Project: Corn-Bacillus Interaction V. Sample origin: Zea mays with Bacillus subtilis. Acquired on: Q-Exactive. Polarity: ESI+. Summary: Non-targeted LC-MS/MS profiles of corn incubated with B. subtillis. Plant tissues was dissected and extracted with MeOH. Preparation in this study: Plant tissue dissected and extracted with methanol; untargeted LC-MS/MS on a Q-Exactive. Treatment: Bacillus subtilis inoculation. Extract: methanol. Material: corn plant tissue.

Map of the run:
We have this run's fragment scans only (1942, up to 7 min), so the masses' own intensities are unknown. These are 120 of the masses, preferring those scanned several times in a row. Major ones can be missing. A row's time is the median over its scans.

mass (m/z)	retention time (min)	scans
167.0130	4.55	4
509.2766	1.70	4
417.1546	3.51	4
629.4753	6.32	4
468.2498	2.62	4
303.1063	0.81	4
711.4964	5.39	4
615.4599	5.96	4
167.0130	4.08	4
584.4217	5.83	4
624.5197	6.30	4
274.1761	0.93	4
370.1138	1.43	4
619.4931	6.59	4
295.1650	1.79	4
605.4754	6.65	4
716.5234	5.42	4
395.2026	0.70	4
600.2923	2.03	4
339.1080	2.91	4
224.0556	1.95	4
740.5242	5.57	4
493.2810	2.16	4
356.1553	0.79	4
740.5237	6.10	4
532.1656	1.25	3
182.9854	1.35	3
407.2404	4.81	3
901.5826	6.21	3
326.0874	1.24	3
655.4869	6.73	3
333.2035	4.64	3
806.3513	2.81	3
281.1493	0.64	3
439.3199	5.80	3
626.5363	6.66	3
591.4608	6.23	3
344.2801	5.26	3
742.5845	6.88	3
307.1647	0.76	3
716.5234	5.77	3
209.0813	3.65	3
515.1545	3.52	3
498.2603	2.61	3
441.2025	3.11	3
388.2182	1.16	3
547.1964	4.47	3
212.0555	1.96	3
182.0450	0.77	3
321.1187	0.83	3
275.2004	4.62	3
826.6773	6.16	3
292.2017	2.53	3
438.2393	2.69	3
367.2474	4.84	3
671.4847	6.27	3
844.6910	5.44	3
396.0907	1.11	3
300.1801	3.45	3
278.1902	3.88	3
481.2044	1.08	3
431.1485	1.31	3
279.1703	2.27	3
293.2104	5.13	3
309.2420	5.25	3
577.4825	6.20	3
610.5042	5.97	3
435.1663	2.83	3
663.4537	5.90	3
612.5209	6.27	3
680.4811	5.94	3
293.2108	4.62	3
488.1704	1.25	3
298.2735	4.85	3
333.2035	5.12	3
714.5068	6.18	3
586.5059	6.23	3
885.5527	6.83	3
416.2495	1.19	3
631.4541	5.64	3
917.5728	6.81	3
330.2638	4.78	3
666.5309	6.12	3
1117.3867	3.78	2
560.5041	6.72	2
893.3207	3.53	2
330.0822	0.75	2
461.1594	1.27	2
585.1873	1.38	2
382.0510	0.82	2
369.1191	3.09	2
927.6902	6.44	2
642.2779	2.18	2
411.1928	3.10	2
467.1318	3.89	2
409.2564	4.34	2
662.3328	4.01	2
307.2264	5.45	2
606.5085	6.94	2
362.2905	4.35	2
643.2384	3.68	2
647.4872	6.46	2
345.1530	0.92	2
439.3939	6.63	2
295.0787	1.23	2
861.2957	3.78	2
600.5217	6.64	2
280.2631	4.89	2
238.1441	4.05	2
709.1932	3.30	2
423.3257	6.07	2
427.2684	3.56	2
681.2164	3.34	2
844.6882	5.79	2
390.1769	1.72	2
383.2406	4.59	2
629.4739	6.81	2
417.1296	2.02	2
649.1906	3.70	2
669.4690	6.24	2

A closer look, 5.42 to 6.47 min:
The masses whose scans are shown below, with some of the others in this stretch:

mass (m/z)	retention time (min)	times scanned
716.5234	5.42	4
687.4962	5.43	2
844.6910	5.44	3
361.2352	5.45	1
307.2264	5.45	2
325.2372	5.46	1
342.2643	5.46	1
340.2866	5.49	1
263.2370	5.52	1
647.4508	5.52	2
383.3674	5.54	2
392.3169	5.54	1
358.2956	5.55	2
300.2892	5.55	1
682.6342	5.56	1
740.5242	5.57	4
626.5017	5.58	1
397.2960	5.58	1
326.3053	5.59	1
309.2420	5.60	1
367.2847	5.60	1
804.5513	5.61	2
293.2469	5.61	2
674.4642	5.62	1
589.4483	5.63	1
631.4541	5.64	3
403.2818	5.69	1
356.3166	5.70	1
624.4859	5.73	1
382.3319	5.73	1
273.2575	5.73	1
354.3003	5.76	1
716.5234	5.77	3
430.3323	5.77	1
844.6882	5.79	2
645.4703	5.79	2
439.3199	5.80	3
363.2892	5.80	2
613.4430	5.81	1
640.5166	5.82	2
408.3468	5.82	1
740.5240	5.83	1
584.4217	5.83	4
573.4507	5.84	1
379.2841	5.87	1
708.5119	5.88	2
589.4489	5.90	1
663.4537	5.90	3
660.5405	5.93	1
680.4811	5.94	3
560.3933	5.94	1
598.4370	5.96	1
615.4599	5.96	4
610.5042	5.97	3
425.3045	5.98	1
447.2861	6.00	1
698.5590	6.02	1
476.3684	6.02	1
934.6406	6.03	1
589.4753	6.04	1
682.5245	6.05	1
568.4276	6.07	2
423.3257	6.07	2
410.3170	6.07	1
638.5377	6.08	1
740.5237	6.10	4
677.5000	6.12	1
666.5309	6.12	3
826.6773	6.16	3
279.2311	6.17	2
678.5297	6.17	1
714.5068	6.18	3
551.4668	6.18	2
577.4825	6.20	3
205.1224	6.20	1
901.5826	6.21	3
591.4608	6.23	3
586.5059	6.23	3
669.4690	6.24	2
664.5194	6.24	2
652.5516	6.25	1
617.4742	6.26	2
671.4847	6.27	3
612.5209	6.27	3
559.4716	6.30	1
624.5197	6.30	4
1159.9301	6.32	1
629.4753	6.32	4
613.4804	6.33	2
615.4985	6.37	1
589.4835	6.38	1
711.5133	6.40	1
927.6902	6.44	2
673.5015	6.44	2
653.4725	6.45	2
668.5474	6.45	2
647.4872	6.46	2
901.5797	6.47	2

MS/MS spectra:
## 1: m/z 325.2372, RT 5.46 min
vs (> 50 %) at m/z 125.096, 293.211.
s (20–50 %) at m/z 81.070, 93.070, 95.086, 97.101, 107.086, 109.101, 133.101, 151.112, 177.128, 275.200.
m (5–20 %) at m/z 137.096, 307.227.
C19H33O4+; most likely C19H32O4 as [M+H]+. No structure assigned. (p = 0.95). Class: Fatty Acyls.
Annotated peaks:
  307.227 C19H31O3+
  293.211 C18H29O3+
  275.200 C18H27O2+
  177.128 C12H17O+
  151.112 C10H15O+
  137.096 C9H13O+
  133.101 C10H13+
  125.096 C8H13O+
  109.101 C8H13+
  107.086 C8H11+
  97.101 C7H13+
  95.086 C7H11+
  93.070 C7H9+
  81.070 C6H9+

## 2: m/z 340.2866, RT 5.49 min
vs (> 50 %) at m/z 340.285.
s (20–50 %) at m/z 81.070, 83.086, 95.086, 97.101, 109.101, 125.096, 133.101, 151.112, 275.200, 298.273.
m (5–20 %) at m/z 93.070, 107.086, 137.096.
C20H38NO3+; most likely C20H37NO3 as [M+H]+. No structure assigned. (p = 0.76).
Annotated peaks:
  340.285 C20H38NO3+ (precursor)
  298.273 C18H36NO2+
  151.112 C10H15O+
  137.096 C9H13O+
  133.101 C10H13+
  125.096 C8H13O+
  109.101 C8H13+
  107.086 C8H11+
  97.101 C7H13+
  95.086 C7H11+
  93.070 C7H9+
  83.086 C6H11+
  81.070 C6H9+

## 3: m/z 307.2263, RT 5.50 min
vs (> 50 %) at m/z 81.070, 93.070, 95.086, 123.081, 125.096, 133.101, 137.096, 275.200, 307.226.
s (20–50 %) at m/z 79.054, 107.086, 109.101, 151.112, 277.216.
Elutes with scan 1, and together they fit one molecule, C19H32O4, as [M+H]+ there and [M+H-H2O]+ here. That would make the ion C19H31O3+.
Annotated peaks:
  307.226 C19H31O3+ (precursor)
  275.200 C18H27O2+
  151.112 C10H15O+
  137.096 C9H13O+
  133.101 C10H13+
  125.096 C8H13O+
  123.081 C8H11O+
  109.101 C8H13+
  107.086 C8H11+
  95.086 C7H11+
  93.070 C7H9+
  81.070 C6H9+
  79.054 C6H7+

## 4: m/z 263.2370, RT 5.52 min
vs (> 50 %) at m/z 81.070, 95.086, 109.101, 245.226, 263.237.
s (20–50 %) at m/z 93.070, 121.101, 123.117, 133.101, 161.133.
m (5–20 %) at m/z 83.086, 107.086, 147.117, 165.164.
Ion formula C18H31O+; adduct and structure open. (p = 1.00). Class: Fatty Acyls. Possibly formed in the source.
Annotated peaks:
  263.237 C18H31O+ (precursor)
  245.226 C18H29+
  165.164 C12H21+
  161.133 C12H17+
  147.117 C11H15+
  133.101 C10H13+
  123.117 C9H15+
  121.101 C9H13+
  109.101 C8H13+
  107.086 C8H11+
  95.086 C7H11+
  93.070 C7H9+
  83.086 C6H11+
  81.070 C6H9+

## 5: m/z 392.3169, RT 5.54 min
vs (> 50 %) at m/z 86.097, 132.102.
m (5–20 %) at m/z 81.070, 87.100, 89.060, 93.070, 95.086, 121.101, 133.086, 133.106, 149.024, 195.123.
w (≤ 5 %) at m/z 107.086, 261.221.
Lipid FA 18:3 amide of leucine (C24H41NO3, [M+H]+), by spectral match. Class: N-acyl amide.
Annotated peaks:
  261.221 C18H29O+
  149.024 C8H5O3+
  132.102 C6H14NO2+
  121.101 C9H13+
  107.086 C8H11+
  95.086 C7H11+
  93.070 C7H9+
  86.097 C5H12N+
  81.070 C6H9+

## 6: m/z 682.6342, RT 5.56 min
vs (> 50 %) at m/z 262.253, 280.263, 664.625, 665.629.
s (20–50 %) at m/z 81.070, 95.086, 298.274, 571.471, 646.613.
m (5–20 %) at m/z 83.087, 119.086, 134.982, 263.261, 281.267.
Ion formula C42H84NO5+; adduct and structure open. (p = 0.96).
Annotated peaks:
  664.625 C42H82NO4+
  646.613 C42H80NO3+
  298.274 C18H36NO2+
  280.263 C18H34NO+
  262.253 C18H32N+
  119.086 C9H11+
  95.086 C7H11+
  83.087 C6H11+
  81.070 C6H9+

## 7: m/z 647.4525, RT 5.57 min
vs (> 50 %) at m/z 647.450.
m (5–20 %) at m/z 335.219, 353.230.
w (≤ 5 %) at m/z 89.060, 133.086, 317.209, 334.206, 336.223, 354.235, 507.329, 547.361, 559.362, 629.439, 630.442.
Ion formula C36H64NaO8+; adduct and structure open. (p = 0.95).
Annotated peaks:
  647.450 C36H64NaO8+ (precursor)
  629.439 C36H62NaO7+
  559.362 C31H52NaO7+
  547.361 C30H52NaO7+
  507.329 C27H48NaO7+
  353.230 C18H34NaO5+
  335.219 C18H32NaO4+
  317.209 C18H30NaO3+

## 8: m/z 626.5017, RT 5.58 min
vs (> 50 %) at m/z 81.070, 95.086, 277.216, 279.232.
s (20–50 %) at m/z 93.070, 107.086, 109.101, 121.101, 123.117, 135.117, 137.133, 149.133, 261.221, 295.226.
C36H68NO7+; most likely C36H64O7 as [M+NH4]+. No structure assigned. (p = 0.93). Class: Fatty Acyls.
Annotated peaks:
  295.226 C18H31O3+
  279.232 C18H31O2+
  277.216 C18H29O2+
  261.221 C18H29O+
  149.133 C11H17+
  137.133 C10H17+
  135.117 C10H15+
  123.117 C9H15+
  121.101 C9H13+
  109.101 C8H13+
  107.086 C8H11+
  95.086 C7H11+
  93.070 C7H9+
  81.070 C6H9+

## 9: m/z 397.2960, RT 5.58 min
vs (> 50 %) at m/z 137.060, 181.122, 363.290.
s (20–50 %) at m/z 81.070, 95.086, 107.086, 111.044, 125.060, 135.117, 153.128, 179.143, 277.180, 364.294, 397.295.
Small ions: 135.117 C10H15+, 107.086 C8H11+, 95.086 C7H11+, 81.070 C6H9+. Candidate ion formulas, none certain: C23H41O5+ 0.49.

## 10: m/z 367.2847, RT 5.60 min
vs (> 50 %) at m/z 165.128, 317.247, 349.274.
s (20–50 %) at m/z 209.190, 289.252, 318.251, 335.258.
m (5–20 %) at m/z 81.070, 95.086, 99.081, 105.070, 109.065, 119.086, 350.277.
Ion formula C22H39O4+; adduct and structure open. (p = 0.99).
Annotated peaks:
  349.274 C22H37O3+
  335.258 C21H35O3+
  317.247 C21H33O2+
  289.252 C20H33O+
  209.190 C14H25O+
  165.128 C11H17O+
  119.086 C9H11+
  109.065 C7H9O+
  105.070 C8H9+
  99.081 C6H11O+
  95.086 C7H11+
  81.070 C6H9+

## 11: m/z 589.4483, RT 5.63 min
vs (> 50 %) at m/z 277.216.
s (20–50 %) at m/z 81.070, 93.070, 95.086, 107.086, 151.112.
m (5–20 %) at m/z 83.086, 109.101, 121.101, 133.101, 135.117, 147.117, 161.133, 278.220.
Ion formula C36H61O6+; adduct and structure open. (p = 0.99).
Annotated peaks:
  277.216 C18H29O2+
  161.133 C12H17+
  151.112 C10H15O+
  147.117 C11H15+
  135.117 C10H15+
  133.101 C10H13+
  121.101 C9H13+
  109.101 C8H13+
  107.086 C8H11+
  95.086 C7H11+
  93.070 C7H9+
  83.086 C6H11+
  81.070 C6H9+

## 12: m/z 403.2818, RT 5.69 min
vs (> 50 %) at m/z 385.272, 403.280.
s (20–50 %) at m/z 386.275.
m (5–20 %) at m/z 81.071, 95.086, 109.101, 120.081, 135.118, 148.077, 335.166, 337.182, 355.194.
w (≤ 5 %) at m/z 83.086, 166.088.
Losses from the precursor: H2O to 385.272. Small ions: 120.081 C8H10N+, 109.101 C8H13+, 95.086 C7H11+, 83.086 C6H11+, 81.071 C6H9+.

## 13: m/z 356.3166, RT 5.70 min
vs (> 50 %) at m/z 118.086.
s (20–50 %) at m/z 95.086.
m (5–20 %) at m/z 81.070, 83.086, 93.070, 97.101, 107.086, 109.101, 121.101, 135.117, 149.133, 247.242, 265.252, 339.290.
Ion formula C21H42NO3+; adduct and structure open. (p = 1.00). Class: Carboxylic acids and derivatives.
Annotated peaks:
  339.290 C21H39O3+
  265.252 C18H33O+
  247.242 C18H31+
  149.133 C11H17+
  135.117 C10H15+
  121.101 C9H13+
  118.086 C5H12NO2+
  109.101 C8H13+
  107.086 C8H11+
  97.101 C7H13+
  95.086 C7H11+
  93.070 C7H9+
  83.086 C6H11+
  81.070 C6H9+

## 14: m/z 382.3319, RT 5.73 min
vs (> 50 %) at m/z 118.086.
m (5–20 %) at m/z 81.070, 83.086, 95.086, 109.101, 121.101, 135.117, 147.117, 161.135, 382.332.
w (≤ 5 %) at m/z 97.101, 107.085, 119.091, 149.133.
C23H44NO3+; most likely C23H43NO3 as [M+H]+. No structure assigned. (p = 0.92). Class: Carboxylic acids and derivatives.
Annotated peaks:
  382.332 C23H44NO3+ (precursor)
  149.133 C11H17+
  147.117 C11H15+
  135.117 C10H15+
  121.101 C9H13+
  118.086 C5H12NO2+
  109.101 C8H13+
  97.101 C7H13+
  95.086 C7H11+
  83.086 C6H11+
  81.070 C6H9+

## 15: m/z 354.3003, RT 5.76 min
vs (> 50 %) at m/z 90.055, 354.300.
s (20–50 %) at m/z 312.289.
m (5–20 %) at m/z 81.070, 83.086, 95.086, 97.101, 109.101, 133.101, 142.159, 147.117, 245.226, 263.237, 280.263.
C21H40NO3+; most likely C21H39NO3 as [M+H]+. No structure assigned. (p = 0.85). Class: Carboxylic acids and derivatives.
Annotated peaks:
  354.300 C21H40NO3+ (precursor)
  312.289 C19H38NO2+
  280.263 C18H34NO+
  263.237 C18H31O+
  245.226 C18H29+
  147.117 C11H15+
  142.159 C9H20N+
  133.101 C10H13+
  109.101 C8H13+
  97.101 C7H13+
  95.086 C7H11+
  90.055 C3H8NO2+
  83.086 C6H11+
  81.070 C6H9+

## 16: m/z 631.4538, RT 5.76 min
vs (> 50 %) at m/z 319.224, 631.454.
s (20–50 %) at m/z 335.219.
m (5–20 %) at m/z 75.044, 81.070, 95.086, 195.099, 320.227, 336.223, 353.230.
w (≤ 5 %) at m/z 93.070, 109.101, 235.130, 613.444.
C36H64NaO7+; most likely C36H64O7 as [M+Na]+. No structure assigned. (p = 0.95). Class: Fatty Acyls.
Annotated peaks:
  631.454 C36H64NaO7+ (precursor)
  613.444 C36H62NaO6+
  353.230 C18H34NaO5+
  335.219 C18H32NaO4+
  319.224 C18H32NaO3+
  235.130 C12H20NaO3+
  195.099 C9H16NaO3+
  109.101 C8H13+
  95.086 C7H11+
  93.070 C7H9+
  81.070 C6H9+
  75.044 C3H7O2+

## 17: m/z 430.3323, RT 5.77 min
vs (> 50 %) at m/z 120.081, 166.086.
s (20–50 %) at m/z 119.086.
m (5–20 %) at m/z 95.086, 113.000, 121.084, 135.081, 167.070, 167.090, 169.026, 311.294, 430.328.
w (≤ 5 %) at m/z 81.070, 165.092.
C27H44NO3+; most likely C27H43NO3 as [M+H]+. No structure assigned. (p = 0.95). Class: Carboxylic acids and derivatives.
Annotated peaks:
  430.328 C27H44NO3+ (precursor)
  311.294 C20H39O2+
  167.070 C9H11O3+
  166.086 C9H12NO2+
  165.092 C10H13O2+
  135.081 C9H11O+
  120.081 C8H10N+
  119.086 C9H11+
  95.086 C7H11+
  81.070 C6H9+

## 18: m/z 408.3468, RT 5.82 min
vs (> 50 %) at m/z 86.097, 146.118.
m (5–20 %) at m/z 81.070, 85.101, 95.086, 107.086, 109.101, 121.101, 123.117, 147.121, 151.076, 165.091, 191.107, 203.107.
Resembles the [M+H]+ spectrum of FA 18:2 amide of leucine (m/z 394.3316); the precursor differs by +CH2. (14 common, 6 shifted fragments) Likely C25H45NO3, observed as [M+H]+. Likely change: one more CH2 (methylated form or homolog). The link is tentative.
Annotated peaks:
  146.118 C7H16NO2+
  123.117 C9H15+
  121.101 C9H13+
  109.101 C8H13+
  107.086 C8H11+
  95.086 C7H11+
  86.097 C5H12N+
  81.070 C6H9+

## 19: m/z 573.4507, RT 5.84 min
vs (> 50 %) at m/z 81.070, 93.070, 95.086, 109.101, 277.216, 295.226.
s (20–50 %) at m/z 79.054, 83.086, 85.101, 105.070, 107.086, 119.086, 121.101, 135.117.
Ion formula probably C36H61O5+. (p = 0.55).
Annotated peaks:
  295.226 C18H31O3+
  277.216 C18H29O2+
  135.117 C10H15+
  121.101 C9H13+
  119.086 C9H11+
  109.101 C8H13+
  107.086 C8H11+
  105.070 C8H9+
  95.086 C7H11+
  93.070 C7H9+
  85.101 C6H13+
  83.086 C6H11+
  81.070 C6H9+
  79.054 C6H7+

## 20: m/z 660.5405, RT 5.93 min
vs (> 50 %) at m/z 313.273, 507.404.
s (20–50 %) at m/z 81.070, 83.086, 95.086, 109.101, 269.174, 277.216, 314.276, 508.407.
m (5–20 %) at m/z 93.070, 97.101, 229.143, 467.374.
C37H74NO8+; most likely C37H70O8 as [M+NH4]+. No structure assigned. This scan alone may not settle the call. (p = 0.89).
Annotated peaks:
  313.273 C19H37O3+
  277.216 C18H29O2+
  269.174 C15H25O4+
  229.143 C12H21O4+
  109.101 C8H13+
  97.101 C7H13+
  95.086 C7H11+
  93.070 C7H9+
  83.086 C6H11+
  81.070 C6H9+

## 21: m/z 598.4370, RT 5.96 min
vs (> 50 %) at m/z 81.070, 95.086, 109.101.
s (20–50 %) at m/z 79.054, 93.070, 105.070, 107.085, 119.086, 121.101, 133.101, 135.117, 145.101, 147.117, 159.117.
Small ions: 159.117 C12H15+, 147.117 C11H15+, 145.101 C11H13+, 135.117 C10H15+, 133.101 C10H13+, 121.101 C9H13+, 119.086 C9H11+, 109.101 C8H13+, 107.085 C8H11+, 105.070 C8H9+, 95.086 C7H11+, 93.070 C7H9+, 81.070 C6H9+, 79.054 C6H7+.

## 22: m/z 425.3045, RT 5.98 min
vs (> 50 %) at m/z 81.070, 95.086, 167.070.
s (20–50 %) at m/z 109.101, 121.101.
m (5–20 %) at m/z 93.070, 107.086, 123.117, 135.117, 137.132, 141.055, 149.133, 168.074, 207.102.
Ion formula C28H41O3+; adduct and structure open. (p = 1.00). Class: Prenol lipids.
Possible structures for C28H40O3 [M+H]+ (probability):
  COC1=CC(=O)C(C)=C(CC=C(C)CCC=C(C)CCC=C(C)CCC=C(C)C)C1=O, p=0.26
  not listed, p=0.74
Annotated peaks:
  207.102 C12H15O3+
  167.070 C9H11O3+
  149.133 C11H17+
  141.055 C7H9O3+
  137.132 C10H17+
  135.117 C10H15+
  123.117 C9H15+
  121.101 C9H13+
  109.101 C8H13+
  107.086 C8H11+
  95.086 C7H11+
  93.070 C7H9+
  81.070 C6H9+

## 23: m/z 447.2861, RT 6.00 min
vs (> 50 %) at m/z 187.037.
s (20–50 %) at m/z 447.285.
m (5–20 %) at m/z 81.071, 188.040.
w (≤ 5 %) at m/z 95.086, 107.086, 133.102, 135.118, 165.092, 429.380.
C28H40NaO3+; most likely C28H40O3 as [M+Na]+. No structure assigned. (p = 0.88).
Annotated peaks:
  447.285 C28H40NaO3+ (precursor)
  187.037 C9H8NaO3+
  81.071 C6H9+

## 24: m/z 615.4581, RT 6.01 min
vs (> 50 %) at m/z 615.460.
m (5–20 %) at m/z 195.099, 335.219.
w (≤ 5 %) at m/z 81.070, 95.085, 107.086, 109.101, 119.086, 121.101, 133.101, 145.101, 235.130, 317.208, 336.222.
C36H64NaO6+; most likely C36H64O6 as [M+Na]+. No structure assigned. (p = 0.89). Class: Fatty Acyls.
Annotated peaks:
  615.460 C36H64NaO6+ (precursor)
  335.219 C18H32NaO4+
  317.208 C18H30NaO3+
  235.130 C12H20NaO3+
  195.099 C9H16NaO3+
  145.101 C11H13+
  133.101 C10H13+
  121.101 C9H13+
  119.086 C9H11+
  109.101 C8H13+
  107.086 C8H11+
  95.085 C7H11+
  81.070 C6H9+

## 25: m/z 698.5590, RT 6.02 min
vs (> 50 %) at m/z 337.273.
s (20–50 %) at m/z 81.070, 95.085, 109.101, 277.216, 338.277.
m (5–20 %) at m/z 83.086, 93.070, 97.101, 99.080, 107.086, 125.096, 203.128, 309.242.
C40H76NO8+; most likely C40H72O8 as [M+NH4]+. No structure assigned. (p = 0.70).
Annotated peaks:
  337.273 C21H37O3+
  309.242 C19H33O3+
  277.216 C18H29O2+
  203.128 C10H19O4+
  125.096 C8H13O+
  109.101 C8H13+
  107.086 C8H11+
  99.080 C6H11O+
  97.101 C7H13+
  95.085 C7H11+
  93.070 C7H9+
  83.086 C6H11+
  81.070 C6H9+

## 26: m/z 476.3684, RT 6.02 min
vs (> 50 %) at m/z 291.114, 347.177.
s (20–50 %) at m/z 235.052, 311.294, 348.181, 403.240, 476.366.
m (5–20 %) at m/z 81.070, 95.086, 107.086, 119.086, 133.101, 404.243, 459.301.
Small ions: 133.101 C10H13+, 119.086 C9H11+, 107.086 C8H11+, 95.086 C7H11+, 81.070 C6H9+.

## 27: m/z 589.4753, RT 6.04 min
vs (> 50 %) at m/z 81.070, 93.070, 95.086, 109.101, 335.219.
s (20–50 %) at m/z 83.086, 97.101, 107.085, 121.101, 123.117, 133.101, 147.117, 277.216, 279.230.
Level 4: C31H59F3N6O | [M+H]+.
Annotated peaks:
  277.216 C11H26FN6O+
  133.101 C10H13+
  123.117 C9H15+
  121.101 C9H13+
  109.101 C8H13+
  107.085 C8H11+
  97.101 C7H13+
  95.086 C7H11+
  93.070 C7H9+
  83.086 C6H11+
  81.070 C6H9+

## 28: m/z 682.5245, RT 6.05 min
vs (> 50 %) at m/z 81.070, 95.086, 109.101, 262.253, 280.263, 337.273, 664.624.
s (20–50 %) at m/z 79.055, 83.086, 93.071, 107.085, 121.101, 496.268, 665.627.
Small ions: 121.101 C9H13+, 109.101 C8H13+, 107.085 C8H11+, 95.086 C7H11+, 93.071 C7H9+, 83.086 C6H11+, 81.070 C6H9+, 79.055 C6H7+.

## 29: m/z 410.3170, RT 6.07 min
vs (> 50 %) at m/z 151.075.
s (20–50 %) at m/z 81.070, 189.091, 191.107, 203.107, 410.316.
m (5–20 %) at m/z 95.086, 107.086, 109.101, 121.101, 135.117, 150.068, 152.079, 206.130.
Precursor ion composition C28H42O2+; no structure assigned.
Annotated peaks:
  410.316 C28H42O2+ (precursor)
  206.130 C13H18O2+•
  203.107 C13H15O2+
  191.107 C12H15O2+
  189.091 C12H13O2+
  151.075 C9H11O2+
  150.068 C9H10O2+•
  135.117 C10H15+
  121.101 C9H13+
  109.101 C8H13+
  107.086 C8H11+
  95.086 C7H11+
  81.070 C6H9+

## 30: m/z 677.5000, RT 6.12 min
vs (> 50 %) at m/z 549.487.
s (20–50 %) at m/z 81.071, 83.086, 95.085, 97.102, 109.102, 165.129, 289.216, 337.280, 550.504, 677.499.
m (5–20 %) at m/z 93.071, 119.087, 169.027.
Ion formula probably C40H69O8+. (p = 0.79).
Annotated peaks:
  677.499 C40H69O8+ (precursor)
  549.487 C35H65O4+
  289.216 C19H29O2+
  97.102 C7H13+
  95.085 C7H11+
  93.071 C7H9+
  83.086 C6H11+
  81.071 C6H9+

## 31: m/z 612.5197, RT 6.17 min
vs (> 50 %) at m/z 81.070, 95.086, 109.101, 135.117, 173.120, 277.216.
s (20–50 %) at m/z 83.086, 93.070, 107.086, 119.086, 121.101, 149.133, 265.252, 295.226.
Ion formula C36H70NO6+; adduct and structure open. (p = 0.95).
Annotated peaks:
  295.226 C18H31O3+
  277.216 C18H29O2+
  265.252 C18H33O+
  173.120 C12H15N+•
  149.133 C11H17+
  135.117 C10H15+
  121.101 C9H13+
  119.086 C9H11+
  109.101 C8H13+
  107.086 C8H11+
  95.086 C7H11+
  93.070 C7H9+
  83.086 C6H11+
  81.070 C6H9+

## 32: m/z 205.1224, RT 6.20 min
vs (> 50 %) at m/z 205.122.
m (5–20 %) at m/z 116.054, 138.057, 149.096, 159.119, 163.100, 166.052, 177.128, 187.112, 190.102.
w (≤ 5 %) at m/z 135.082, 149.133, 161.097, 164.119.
Ion formula C13H17O2+; adduct and structure open.

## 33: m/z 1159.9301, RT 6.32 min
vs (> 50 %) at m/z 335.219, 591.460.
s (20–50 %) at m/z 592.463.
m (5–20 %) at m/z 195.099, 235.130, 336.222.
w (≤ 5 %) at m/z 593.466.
Ion formula probably C68H128NaO12+. Some main peaks are unassigned, so the spectrum may be mixed.

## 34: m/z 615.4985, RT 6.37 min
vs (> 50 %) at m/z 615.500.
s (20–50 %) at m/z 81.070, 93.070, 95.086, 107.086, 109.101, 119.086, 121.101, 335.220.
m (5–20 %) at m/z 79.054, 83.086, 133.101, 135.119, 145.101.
Ion formula C39H67O5+; adduct and structure open. (p = 0.99). Class: Glycerolipids.
Annotated peaks:
  615.500 C39H67O5+ (precursor)
  145.101 C11H13+
  133.101 C10H13+
  121.101 C9H13+
  119.086 C9H11+
  109.101 C8H13+
  107.086 C8H11+
  95.086 C7H11+
  93.070 C7H9+
  83.086 C6H11+
  81.070 C6H9+
  79.054 C6H7+

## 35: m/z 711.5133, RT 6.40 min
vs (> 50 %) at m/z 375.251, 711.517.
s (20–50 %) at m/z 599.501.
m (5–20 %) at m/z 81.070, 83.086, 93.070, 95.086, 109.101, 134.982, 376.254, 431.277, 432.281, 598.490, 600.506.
Small ions: 109.101 C8H13+, 95.086 C7H11+, 93.070 C7H9+, 83.086 C6H11+, 81.070 C6H9+.

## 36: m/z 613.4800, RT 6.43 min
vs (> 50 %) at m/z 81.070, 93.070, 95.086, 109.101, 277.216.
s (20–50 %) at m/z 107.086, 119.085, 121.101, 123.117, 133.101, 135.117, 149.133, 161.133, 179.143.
Ion formula C39H65O5+; adduct and structure open. (p = 1.00). Class: Glycerolipids.
Annotated peaks:
  277.216 C18H29O2+
  179.143 C12H19O+
  161.133 C12H17+
  149.133 C11H17+
  135.117 C10H15+
  133.101 C10H13+
  123.117 C9H15+
  121.101 C9H13+
  119.085 C9H11+
  109.101 C8H13+
  107.086 C8H11+
  95.086 C7H11+
  93.070 C7H9+
  81.070 C6H9+

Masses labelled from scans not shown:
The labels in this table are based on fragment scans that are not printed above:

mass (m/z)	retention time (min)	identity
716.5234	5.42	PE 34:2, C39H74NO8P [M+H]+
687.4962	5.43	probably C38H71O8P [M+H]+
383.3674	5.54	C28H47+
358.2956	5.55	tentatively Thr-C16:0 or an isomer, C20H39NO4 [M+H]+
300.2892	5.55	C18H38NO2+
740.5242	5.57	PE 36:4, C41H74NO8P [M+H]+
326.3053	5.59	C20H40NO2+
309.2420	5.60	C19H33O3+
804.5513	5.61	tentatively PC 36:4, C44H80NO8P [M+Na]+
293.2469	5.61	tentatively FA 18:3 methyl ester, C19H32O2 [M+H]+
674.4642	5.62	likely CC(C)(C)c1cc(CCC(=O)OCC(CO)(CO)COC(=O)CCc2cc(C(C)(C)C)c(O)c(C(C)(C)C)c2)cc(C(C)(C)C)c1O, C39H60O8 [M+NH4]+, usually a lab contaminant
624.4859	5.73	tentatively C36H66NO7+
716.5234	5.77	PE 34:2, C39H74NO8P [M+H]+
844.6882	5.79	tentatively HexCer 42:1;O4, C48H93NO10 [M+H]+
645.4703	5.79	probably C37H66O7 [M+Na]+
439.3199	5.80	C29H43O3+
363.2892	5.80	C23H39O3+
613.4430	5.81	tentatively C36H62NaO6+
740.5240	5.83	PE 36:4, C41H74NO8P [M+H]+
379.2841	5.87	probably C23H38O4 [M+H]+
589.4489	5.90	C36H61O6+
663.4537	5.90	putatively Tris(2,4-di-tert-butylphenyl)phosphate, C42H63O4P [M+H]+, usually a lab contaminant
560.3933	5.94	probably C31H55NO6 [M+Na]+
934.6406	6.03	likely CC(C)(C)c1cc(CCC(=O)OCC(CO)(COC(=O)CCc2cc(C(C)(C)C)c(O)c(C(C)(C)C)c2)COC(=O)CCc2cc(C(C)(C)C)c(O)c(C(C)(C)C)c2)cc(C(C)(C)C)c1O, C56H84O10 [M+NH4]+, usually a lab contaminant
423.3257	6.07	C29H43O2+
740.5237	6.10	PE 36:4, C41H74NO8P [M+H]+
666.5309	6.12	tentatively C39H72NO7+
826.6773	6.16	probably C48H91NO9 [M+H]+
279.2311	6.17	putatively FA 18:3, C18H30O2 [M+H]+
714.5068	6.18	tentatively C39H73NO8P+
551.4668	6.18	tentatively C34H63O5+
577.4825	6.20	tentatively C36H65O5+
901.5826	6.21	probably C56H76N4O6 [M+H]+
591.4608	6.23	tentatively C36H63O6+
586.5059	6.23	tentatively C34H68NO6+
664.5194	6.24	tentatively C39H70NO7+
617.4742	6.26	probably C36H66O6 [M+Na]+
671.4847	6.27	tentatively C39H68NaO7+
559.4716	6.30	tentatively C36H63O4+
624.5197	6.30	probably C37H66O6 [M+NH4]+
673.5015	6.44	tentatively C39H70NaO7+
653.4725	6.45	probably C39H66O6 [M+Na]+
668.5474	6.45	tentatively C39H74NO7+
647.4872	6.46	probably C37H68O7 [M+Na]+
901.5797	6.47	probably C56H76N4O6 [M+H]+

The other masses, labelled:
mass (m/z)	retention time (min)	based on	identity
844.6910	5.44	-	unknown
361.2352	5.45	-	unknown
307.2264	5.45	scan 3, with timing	probably [M+H-H2O]+ of the molecule that gives 325.2372 (C19H32O4)
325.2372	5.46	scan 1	probably C19H32O4 [M+H]+
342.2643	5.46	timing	probably [M+NH4]+ of the molecule that gives 325.2372 (C19H32O4)
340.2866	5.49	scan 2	probably C20H37NO3 [M+H]+
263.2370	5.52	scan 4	C18H31O+
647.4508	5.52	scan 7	C36H64NaO8+
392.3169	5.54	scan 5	putatively FA 18:3 amide of leucine, C24H41NO3 [M+H]+
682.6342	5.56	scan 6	C42H84NO5+
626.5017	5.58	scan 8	probably C36H64O7 [M+NH4]+
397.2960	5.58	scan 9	unknown
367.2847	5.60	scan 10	C22H39O4+
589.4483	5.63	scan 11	C36H61O6+
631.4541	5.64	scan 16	probably C36H64O7 [M+Na]+
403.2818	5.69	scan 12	unknown
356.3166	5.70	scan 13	C21H42NO3+
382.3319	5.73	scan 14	probably C23H43NO3 [M+H]+
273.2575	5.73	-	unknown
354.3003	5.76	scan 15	probably C21H39NO3 [M+H]+
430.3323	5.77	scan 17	probably C27H43NO3 [M+H]+
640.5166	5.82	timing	probably [M+NH4]+ of the molecule that gives 645.4703 (C37H66O7)
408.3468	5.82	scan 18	probably C25H45NO3 [M+H]+
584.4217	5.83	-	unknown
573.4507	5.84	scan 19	tentatively C36H61O5+
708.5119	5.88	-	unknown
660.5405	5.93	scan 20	probably C37H70O8 [M+NH4]+
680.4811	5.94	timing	probably [M+NH4]+ of the molecule that gives 663.4537 (putatively Tris(2,4-di-tert-butylphenyl)phosphate), usually a lab contaminant
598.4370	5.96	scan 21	unknown
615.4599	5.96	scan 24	probably C36H64O6 [M+Na]+
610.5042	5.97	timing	probably [M+NH4]+ of the molecule that gives 615.4599 (C36H64O6)
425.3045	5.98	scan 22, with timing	probably [M+H]+ of the molecule that gives 447.2861 (C28H40O3)
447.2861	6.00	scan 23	probably C28H40O3 [M+Na]+
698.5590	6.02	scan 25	probably C40H72O8 [M+NH4]+
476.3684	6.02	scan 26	unknown
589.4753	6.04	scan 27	probably C31H59F3N6O [M+H]+
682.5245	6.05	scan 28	unknown
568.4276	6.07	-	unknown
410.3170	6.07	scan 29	C28H42O2+
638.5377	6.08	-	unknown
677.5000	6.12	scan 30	tentatively C40H69O8+
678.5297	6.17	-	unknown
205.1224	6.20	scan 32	probably C13H17O2+
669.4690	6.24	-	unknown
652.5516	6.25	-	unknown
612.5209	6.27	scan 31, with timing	probably [M+NH4]+ of the molecule that gives 617.4742 (C36H66O6)
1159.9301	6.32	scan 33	tentatively C68H128NaO12+ (the spectrum may be mixed)
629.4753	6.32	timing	probably [M+Na]+ of the molecule that gives 624.5197 (C37H66O6)
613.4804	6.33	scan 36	C39H65O5+
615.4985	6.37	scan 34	C39H67O5+
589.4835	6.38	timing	probably [M+H-H2O]+ of the molecule that gives 624.5197 (C37H66O6)
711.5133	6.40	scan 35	unknown
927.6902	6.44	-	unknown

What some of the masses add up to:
- At 5.46 min, 3 masses probably come from one molecule, C19H32O4: 325.2372 [M+H]+, 342.2643 [M+NH4]+ and 307.2264 [M+H-H2O]+.
- At 5.79 min, 2 masses probably come from one molecule, C37H66O7: 645.4703 [M+Na]+ and 640.5166 [M+NH4]+.
- At 5.90 min, 2 masses probably come from one molecule, putatively Tris(2,4-di-tert-butylphenyl)phosphate (C42H63O4P), usually a lab contaminant: 663.4537 [M+H]+ and 680.4811 [M+NH4]+.
- At 5.96 min, 2 masses probably come from one molecule, C36H64O6: 615.4599 [M+Na]+ and 610.5042 [M+NH4]+.
- At 6.00 min, 2 masses probably come from one molecule, C28H40O3: 447.2861 [M+Na]+ and 425.3045 [M+H]+.
- At 6.26 min, 2 masses probably come from one molecule, C36H66O6: 617.4742 [M+Na]+ and 612.5209 [M+NH4]+.
- At 6.30 min, 3 masses probably come from one molecule, C37H66O6: 624.5197 [M+NH4]+, 629.4753 [M+Na]+ and 589.4835 [M+H-H2O]+.